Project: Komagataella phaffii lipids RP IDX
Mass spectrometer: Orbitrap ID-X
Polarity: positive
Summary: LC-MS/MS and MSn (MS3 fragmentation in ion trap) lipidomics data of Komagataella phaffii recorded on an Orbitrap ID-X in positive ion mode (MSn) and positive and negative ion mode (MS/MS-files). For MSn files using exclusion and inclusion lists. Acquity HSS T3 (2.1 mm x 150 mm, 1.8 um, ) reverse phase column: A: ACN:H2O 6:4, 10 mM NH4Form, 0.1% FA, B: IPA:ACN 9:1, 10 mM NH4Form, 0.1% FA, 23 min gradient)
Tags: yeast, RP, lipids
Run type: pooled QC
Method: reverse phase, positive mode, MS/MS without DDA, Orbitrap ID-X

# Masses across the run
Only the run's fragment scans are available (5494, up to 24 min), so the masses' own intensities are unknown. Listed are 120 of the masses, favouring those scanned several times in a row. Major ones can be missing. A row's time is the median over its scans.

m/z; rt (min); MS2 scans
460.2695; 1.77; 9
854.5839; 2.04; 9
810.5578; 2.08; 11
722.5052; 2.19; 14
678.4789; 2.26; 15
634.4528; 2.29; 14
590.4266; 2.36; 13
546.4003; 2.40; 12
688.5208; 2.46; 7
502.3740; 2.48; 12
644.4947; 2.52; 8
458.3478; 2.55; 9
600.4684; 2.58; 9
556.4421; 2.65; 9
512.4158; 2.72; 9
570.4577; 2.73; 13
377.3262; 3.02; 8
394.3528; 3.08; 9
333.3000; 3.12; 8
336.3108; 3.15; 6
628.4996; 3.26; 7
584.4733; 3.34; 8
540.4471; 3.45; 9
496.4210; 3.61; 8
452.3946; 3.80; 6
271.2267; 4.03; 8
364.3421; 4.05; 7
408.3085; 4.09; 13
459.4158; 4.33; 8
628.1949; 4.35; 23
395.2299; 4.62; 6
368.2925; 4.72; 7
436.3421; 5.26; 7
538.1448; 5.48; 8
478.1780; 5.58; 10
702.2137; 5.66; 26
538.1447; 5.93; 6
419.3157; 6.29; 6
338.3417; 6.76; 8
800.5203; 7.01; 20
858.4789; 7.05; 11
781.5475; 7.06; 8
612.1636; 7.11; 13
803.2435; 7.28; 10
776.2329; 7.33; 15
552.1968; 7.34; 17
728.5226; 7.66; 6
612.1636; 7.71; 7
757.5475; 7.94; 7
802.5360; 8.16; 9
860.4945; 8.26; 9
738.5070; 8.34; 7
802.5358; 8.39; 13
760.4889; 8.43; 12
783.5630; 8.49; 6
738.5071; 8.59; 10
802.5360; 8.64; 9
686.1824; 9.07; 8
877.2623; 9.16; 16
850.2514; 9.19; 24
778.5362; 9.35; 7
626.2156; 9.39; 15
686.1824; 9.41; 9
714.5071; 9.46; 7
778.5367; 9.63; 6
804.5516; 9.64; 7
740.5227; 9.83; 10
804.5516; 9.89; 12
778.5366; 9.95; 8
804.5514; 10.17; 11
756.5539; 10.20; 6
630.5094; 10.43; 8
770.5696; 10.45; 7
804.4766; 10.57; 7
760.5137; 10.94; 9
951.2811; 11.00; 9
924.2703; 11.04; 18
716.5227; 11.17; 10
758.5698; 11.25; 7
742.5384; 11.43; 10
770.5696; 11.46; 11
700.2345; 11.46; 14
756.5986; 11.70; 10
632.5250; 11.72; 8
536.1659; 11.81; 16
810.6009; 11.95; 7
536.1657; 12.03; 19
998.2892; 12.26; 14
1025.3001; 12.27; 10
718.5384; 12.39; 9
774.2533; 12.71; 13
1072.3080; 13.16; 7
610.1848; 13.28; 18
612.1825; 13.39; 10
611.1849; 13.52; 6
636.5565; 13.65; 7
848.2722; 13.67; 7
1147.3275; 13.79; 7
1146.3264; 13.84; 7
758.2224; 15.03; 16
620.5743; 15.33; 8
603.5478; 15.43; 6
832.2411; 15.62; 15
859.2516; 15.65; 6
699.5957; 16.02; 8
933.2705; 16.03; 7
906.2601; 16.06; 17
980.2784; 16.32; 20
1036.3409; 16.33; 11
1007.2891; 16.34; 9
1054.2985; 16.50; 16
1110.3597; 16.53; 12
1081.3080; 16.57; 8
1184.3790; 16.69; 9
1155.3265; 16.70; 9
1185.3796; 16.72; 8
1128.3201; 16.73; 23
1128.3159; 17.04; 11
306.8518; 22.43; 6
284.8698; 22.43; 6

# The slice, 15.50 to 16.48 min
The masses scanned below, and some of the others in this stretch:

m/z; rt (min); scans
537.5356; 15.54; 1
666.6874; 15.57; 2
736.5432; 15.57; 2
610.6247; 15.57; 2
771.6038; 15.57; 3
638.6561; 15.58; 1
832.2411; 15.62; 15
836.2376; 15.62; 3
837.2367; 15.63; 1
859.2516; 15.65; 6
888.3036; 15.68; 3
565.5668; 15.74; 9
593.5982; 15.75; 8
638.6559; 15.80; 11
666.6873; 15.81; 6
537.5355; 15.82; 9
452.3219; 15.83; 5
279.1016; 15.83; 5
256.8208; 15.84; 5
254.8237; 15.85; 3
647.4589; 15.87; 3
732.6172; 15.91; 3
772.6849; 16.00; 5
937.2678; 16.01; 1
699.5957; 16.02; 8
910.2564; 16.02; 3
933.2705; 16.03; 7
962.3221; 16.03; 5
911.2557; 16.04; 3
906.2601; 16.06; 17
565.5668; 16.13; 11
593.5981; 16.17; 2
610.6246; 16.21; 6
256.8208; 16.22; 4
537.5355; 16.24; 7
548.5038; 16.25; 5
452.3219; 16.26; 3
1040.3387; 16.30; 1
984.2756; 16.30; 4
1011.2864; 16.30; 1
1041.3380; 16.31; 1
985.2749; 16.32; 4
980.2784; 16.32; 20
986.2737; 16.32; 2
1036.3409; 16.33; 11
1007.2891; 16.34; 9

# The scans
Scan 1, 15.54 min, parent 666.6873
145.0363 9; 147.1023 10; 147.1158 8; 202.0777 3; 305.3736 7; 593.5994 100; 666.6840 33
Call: Reads as inorganic or metal-containing ion.

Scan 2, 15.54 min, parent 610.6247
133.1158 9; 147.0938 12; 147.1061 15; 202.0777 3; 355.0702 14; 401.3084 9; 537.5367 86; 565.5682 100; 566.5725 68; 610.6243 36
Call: Reads as inorganic or metal-containing ion.

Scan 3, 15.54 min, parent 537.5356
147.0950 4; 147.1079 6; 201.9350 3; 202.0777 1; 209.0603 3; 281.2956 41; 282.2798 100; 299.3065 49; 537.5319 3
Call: The ion is C34H69N2O2+.

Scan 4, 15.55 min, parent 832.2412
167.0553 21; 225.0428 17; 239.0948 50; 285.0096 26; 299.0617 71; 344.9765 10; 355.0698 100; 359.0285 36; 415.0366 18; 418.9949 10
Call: Reads as siloxane background ion.

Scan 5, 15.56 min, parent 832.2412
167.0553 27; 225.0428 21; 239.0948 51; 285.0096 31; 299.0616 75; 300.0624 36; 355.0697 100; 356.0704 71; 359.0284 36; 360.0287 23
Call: Reads as siloxane background ion.

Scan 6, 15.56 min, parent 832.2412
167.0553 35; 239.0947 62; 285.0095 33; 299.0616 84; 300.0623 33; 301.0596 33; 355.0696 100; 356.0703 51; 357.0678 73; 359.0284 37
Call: Reads as siloxane background ion.

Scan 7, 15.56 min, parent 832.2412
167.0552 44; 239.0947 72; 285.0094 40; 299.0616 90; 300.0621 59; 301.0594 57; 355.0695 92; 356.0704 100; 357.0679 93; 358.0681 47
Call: Reads as siloxane background ion.

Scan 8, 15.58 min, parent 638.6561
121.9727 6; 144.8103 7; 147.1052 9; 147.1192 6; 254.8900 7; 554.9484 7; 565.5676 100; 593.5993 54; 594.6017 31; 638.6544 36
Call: Reads as inorganic or metal-containing ion.

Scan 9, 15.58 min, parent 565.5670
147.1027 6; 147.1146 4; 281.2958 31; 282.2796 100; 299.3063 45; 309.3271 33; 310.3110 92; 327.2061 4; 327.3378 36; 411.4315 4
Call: Likely N-[2-(hexadecanoylamino)ethyl]octadecanamide, CCCCCCCCCCCCCCCCCC(=O)NCCNC(=O)CCCCCCCCCCCCCCC or a close isomer (C36H72N2O2, [M+H]+).

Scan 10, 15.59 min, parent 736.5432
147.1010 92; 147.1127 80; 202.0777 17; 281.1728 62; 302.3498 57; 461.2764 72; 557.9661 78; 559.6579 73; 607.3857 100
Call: By mass alone: 147.1127 C6H15N2O2+, 147.1010 C7H15O3+. No confident formula. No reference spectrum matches.

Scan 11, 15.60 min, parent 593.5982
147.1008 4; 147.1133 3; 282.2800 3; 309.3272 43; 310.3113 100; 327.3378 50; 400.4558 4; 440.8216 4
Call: The ion is C38H77N2O2+.

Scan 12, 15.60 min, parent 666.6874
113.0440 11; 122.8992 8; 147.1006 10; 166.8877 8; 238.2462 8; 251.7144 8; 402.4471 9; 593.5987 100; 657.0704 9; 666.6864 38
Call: Reads as inorganic or metal-containing ion.

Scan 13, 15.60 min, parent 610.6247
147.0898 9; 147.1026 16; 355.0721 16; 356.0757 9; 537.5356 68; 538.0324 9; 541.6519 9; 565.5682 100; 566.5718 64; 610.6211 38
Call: Reads as inorganic or metal-containing ion.

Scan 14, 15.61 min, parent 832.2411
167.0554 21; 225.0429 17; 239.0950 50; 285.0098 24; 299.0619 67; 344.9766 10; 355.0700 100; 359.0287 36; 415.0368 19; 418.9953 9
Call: Reads as siloxane background ion.

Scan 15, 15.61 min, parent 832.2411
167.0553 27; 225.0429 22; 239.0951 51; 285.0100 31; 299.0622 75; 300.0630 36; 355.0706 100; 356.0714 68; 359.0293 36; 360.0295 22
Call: Reads as siloxane background ion.

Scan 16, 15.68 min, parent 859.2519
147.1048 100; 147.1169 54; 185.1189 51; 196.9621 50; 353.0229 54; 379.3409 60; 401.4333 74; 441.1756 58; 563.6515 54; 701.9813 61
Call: By mass alone: 147.1169 C11H15+. No confident formula. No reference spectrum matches.

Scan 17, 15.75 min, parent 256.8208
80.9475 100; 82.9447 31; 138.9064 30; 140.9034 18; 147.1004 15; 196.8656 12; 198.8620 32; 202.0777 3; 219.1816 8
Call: Reads as inorganic or metal-containing ion.

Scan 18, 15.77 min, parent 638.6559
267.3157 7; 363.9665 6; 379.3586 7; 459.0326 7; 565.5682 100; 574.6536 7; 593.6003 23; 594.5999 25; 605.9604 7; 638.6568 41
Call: Reads as inorganic or metal-containing ion.

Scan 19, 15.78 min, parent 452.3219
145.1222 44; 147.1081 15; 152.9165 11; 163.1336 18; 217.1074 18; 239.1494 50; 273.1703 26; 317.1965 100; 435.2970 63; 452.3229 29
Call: Tentative composition C22H46NO8+.

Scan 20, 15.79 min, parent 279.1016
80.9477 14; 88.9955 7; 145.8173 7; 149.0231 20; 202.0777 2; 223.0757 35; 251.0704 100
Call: Tentative composition C18H15O3+.
Annotated peaks: 251.0704 C16H11O3+ loss of C2H4 | 223.0757 C15H11O2+ loss of C3H4O | 149.0231 C8H5O3+

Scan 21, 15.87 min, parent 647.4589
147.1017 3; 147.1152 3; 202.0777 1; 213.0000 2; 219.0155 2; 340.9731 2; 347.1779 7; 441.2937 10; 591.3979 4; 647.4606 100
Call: Tentative composition C42H64O3P+. The call may need more than this one scan.

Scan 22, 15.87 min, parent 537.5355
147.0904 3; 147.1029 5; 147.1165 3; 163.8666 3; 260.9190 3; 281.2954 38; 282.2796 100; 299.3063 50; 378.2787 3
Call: The ion is C34H69N2O2+.

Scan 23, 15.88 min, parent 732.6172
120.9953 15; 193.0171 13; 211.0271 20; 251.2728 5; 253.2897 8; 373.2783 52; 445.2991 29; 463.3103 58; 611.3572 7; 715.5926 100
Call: Tentative composition C42H86NO6S+.

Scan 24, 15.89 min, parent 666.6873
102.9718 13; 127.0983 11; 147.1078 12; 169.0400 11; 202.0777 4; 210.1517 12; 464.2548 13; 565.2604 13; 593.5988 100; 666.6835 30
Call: Reads as inorganic or metal-containing ion. This scan alone may not settle the call.

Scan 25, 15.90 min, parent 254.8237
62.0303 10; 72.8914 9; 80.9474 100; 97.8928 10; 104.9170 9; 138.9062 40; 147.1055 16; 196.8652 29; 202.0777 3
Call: Reads as salt cluster ion (Cl4Na5+).

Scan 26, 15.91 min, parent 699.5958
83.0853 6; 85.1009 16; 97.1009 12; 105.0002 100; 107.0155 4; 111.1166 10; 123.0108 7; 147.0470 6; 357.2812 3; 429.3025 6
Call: Tentative composition C42H83O5S+.
Annotated peaks: 429.3025 C24H45O4S+ | 147.0470 C6H11O2S+ | 123.0108 C3H7O3S+ | 111.1166 C8H15+ | 105.0002 C3H5O2S+ | 97.1009 C7H13+ | 85.1009 C6H13+ | 83.0853 C6H11+
Candidates for C42H82O5S [M+H]+, with the chance of each: octadecyl 3-(3-octadecoxy-3-oxopropyl)sulfinylpropanoate, CCCCCCCCCCCCCCCCCCOC(=O)CCS(=O)CCC(=O)OCCCCCCCCCCCCCCCCCC 23% | CC(C)CCCCCCCCCCCCCCCOC(=O)CC[S+]([O-])CCC(=O)OCCCCCCCCCCCCCCCC(C)C (in silico) 3% | something else 74%

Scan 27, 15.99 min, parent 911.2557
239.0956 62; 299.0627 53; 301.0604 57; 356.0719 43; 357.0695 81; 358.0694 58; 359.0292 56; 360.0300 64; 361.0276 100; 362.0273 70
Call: No confident formula. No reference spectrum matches.

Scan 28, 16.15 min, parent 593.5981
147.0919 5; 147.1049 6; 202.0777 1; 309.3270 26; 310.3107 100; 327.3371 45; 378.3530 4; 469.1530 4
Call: Likely CCCCCCCCCCCCCCCCCC(=O)NCCNC(=O)CCCCCCCCCCCCCCCCC or a close isomer (C38H76N2O2, [M+H]+). Class: Fatty Acyls.
Annotated peaks: 327.3371 C20H43N2O+ | 310.3107 C20H40NO+

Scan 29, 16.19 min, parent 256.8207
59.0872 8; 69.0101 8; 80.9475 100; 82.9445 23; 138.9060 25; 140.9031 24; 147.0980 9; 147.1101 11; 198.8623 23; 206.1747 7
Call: Reads as inorganic or metal-containing ion.

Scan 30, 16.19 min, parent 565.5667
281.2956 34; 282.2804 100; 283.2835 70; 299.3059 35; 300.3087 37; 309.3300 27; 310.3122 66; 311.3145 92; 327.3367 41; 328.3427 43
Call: The ion is C36H73N2O2+. Much of the strong signal is not assigned to this ion.

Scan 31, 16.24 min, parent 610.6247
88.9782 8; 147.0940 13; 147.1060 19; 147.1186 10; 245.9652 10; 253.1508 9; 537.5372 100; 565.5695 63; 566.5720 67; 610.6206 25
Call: Reads as inorganic or metal-containing ion.

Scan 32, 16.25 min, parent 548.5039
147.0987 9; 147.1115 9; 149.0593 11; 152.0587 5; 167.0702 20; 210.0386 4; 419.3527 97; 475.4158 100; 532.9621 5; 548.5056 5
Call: The ion is C35H66NO3+.

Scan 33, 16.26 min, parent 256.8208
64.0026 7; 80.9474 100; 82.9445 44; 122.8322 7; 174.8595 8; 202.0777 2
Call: Reads as inorganic or metal-containing ion.

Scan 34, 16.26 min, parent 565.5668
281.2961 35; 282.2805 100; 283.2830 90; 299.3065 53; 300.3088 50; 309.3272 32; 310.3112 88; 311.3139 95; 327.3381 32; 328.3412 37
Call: The ion is C36H73N2O2+.

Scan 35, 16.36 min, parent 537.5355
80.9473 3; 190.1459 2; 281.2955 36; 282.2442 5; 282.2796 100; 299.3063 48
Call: Likely N-[2-(hexadecanoylamino)ethyl]hexadecanamide, CCCCCCCCCCCCCCCC(=O)NCCNC(=O)CCCCCCCCCCCCCCC or a close isomer (C34H68N2O2, [M+H]+). Class: Fatty Acyls.
Annotated peaks: 282.2796 C18H36NO+ | 281.2955 C18H37N2+

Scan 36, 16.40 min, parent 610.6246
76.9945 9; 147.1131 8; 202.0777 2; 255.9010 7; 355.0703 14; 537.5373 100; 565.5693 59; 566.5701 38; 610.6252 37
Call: Reads as inorganic or metal-containing ion.

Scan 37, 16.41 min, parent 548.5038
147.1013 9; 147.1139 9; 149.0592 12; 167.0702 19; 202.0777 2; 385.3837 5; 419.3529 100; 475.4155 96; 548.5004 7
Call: The ion is C35H66NO3+.

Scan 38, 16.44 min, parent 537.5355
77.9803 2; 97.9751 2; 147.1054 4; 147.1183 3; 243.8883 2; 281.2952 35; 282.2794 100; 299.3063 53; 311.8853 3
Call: Likely N-[2-(hexadecanoylamino)ethyl]hexadecanamide, CCCCCCCCCCCCCCCC(=O)NCCNC(=O)CCCCCCCCCCCCCCC or a close isomer (C34H68N2O2, [M+H]+). Class: Fatty Acyls.
Annotated peaks: 282.2794 C18H36NO+ | 281.2952 C18H37N2+

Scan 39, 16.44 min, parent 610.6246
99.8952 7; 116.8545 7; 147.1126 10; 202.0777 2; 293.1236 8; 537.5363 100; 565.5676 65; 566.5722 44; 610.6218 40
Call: Reads as inorganic or metal-containing ion.

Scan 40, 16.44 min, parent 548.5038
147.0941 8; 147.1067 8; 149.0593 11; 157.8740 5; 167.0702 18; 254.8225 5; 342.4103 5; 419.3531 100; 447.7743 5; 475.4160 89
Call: The ion is C35H66NO3+.

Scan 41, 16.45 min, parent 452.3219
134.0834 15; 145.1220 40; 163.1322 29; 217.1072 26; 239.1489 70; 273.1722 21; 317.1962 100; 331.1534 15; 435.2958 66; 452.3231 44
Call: Tentative composition C22H46NO8+.

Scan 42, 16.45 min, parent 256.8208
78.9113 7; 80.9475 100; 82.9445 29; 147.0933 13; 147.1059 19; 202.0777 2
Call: Reads as inorganic or metal-containing ion.

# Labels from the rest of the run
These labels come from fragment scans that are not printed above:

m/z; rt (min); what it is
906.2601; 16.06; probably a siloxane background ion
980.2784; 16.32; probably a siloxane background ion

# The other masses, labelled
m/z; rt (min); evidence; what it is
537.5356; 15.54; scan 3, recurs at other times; probably C34H69N2O2+ (perhaps background, or a peak's tail)
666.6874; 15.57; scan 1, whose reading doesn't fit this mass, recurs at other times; no label (perhaps background, or a peak's tail)
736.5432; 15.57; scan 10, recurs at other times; no label (perhaps background, or a peak's tail)
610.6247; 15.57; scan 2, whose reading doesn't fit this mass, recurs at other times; no label (perhaps background, or a peak's tail)
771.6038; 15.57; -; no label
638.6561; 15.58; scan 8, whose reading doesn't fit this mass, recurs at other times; no label (perhaps background, or a peak's tail)
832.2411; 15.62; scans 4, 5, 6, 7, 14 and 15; probably a siloxane background ion
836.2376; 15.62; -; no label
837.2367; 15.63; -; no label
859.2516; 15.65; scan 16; no label
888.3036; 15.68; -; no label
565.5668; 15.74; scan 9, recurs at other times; likely N-[2-(hexadecanoylamino)ethyl]octadecanamide or an isomer, C36H72N2O2 [M+H]+, usually a lab contaminant (perhaps background, or a peak's tail)
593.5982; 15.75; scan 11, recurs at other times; probably C38H77N2O2+ (perhaps background, or a peak's tail)
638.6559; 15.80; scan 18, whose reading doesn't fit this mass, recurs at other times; no label (perhaps background, or a peak's tail)
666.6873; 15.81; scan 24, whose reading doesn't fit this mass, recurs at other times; no label (perhaps background, or a peak's tail)
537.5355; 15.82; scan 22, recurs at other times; probably C34H69N2O2+ (perhaps background, or a peak's tail)
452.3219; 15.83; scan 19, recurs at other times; tentatively C22H46NO8+ (perhaps background, or a peak's tail)
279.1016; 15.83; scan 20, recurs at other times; tentatively C18H15O3+ (perhaps background, or a peak's tail)
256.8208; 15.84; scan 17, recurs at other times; probably an inorganic or metal-containing ion (perhaps background, or a peak's tail)
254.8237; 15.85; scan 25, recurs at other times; probably a salt cluster ion (perhaps background, or a peak's tail)
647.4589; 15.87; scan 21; tentatively C42H64O3P+
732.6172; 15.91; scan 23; tentatively C42H86NO6S+
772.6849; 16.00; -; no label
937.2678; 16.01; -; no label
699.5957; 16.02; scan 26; tentatively C42H83O5S+
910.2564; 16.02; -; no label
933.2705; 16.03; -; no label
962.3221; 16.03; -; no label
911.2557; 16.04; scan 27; no label
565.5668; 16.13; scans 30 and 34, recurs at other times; probably C36H73N2O2+ (the spectrum may be mixed) (perhaps background, or a peak's tail)
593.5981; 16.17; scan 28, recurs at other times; likely CCCCCCCCCCCCCCCCCC(=O)NCCNC(=O)CCCCCCCCCCCCCCCCC or an isomer, C38H76N2O2 [M+H]+, usually a lab contaminant (perhaps background, or a peak's tail)
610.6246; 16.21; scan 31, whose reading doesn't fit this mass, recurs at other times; no label (perhaps background, or a peak's tail)
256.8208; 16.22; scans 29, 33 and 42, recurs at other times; probably an inorganic or metal-containing ion (perhaps background, or a peak's tail)
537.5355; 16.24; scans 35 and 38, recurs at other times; likely N-[2-(hexadecanoylamino)ethyl]hexadecanamide or an isomer, C34H68N2O2 [M+H]+, usually a lab contaminant (perhaps background, or a peak's tail)
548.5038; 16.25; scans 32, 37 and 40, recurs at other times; probably C35H66NO3+ (perhaps background, or a peak's tail)
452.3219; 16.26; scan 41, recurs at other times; tentatively C22H46NO8+ (perhaps background, or a peak's tail)
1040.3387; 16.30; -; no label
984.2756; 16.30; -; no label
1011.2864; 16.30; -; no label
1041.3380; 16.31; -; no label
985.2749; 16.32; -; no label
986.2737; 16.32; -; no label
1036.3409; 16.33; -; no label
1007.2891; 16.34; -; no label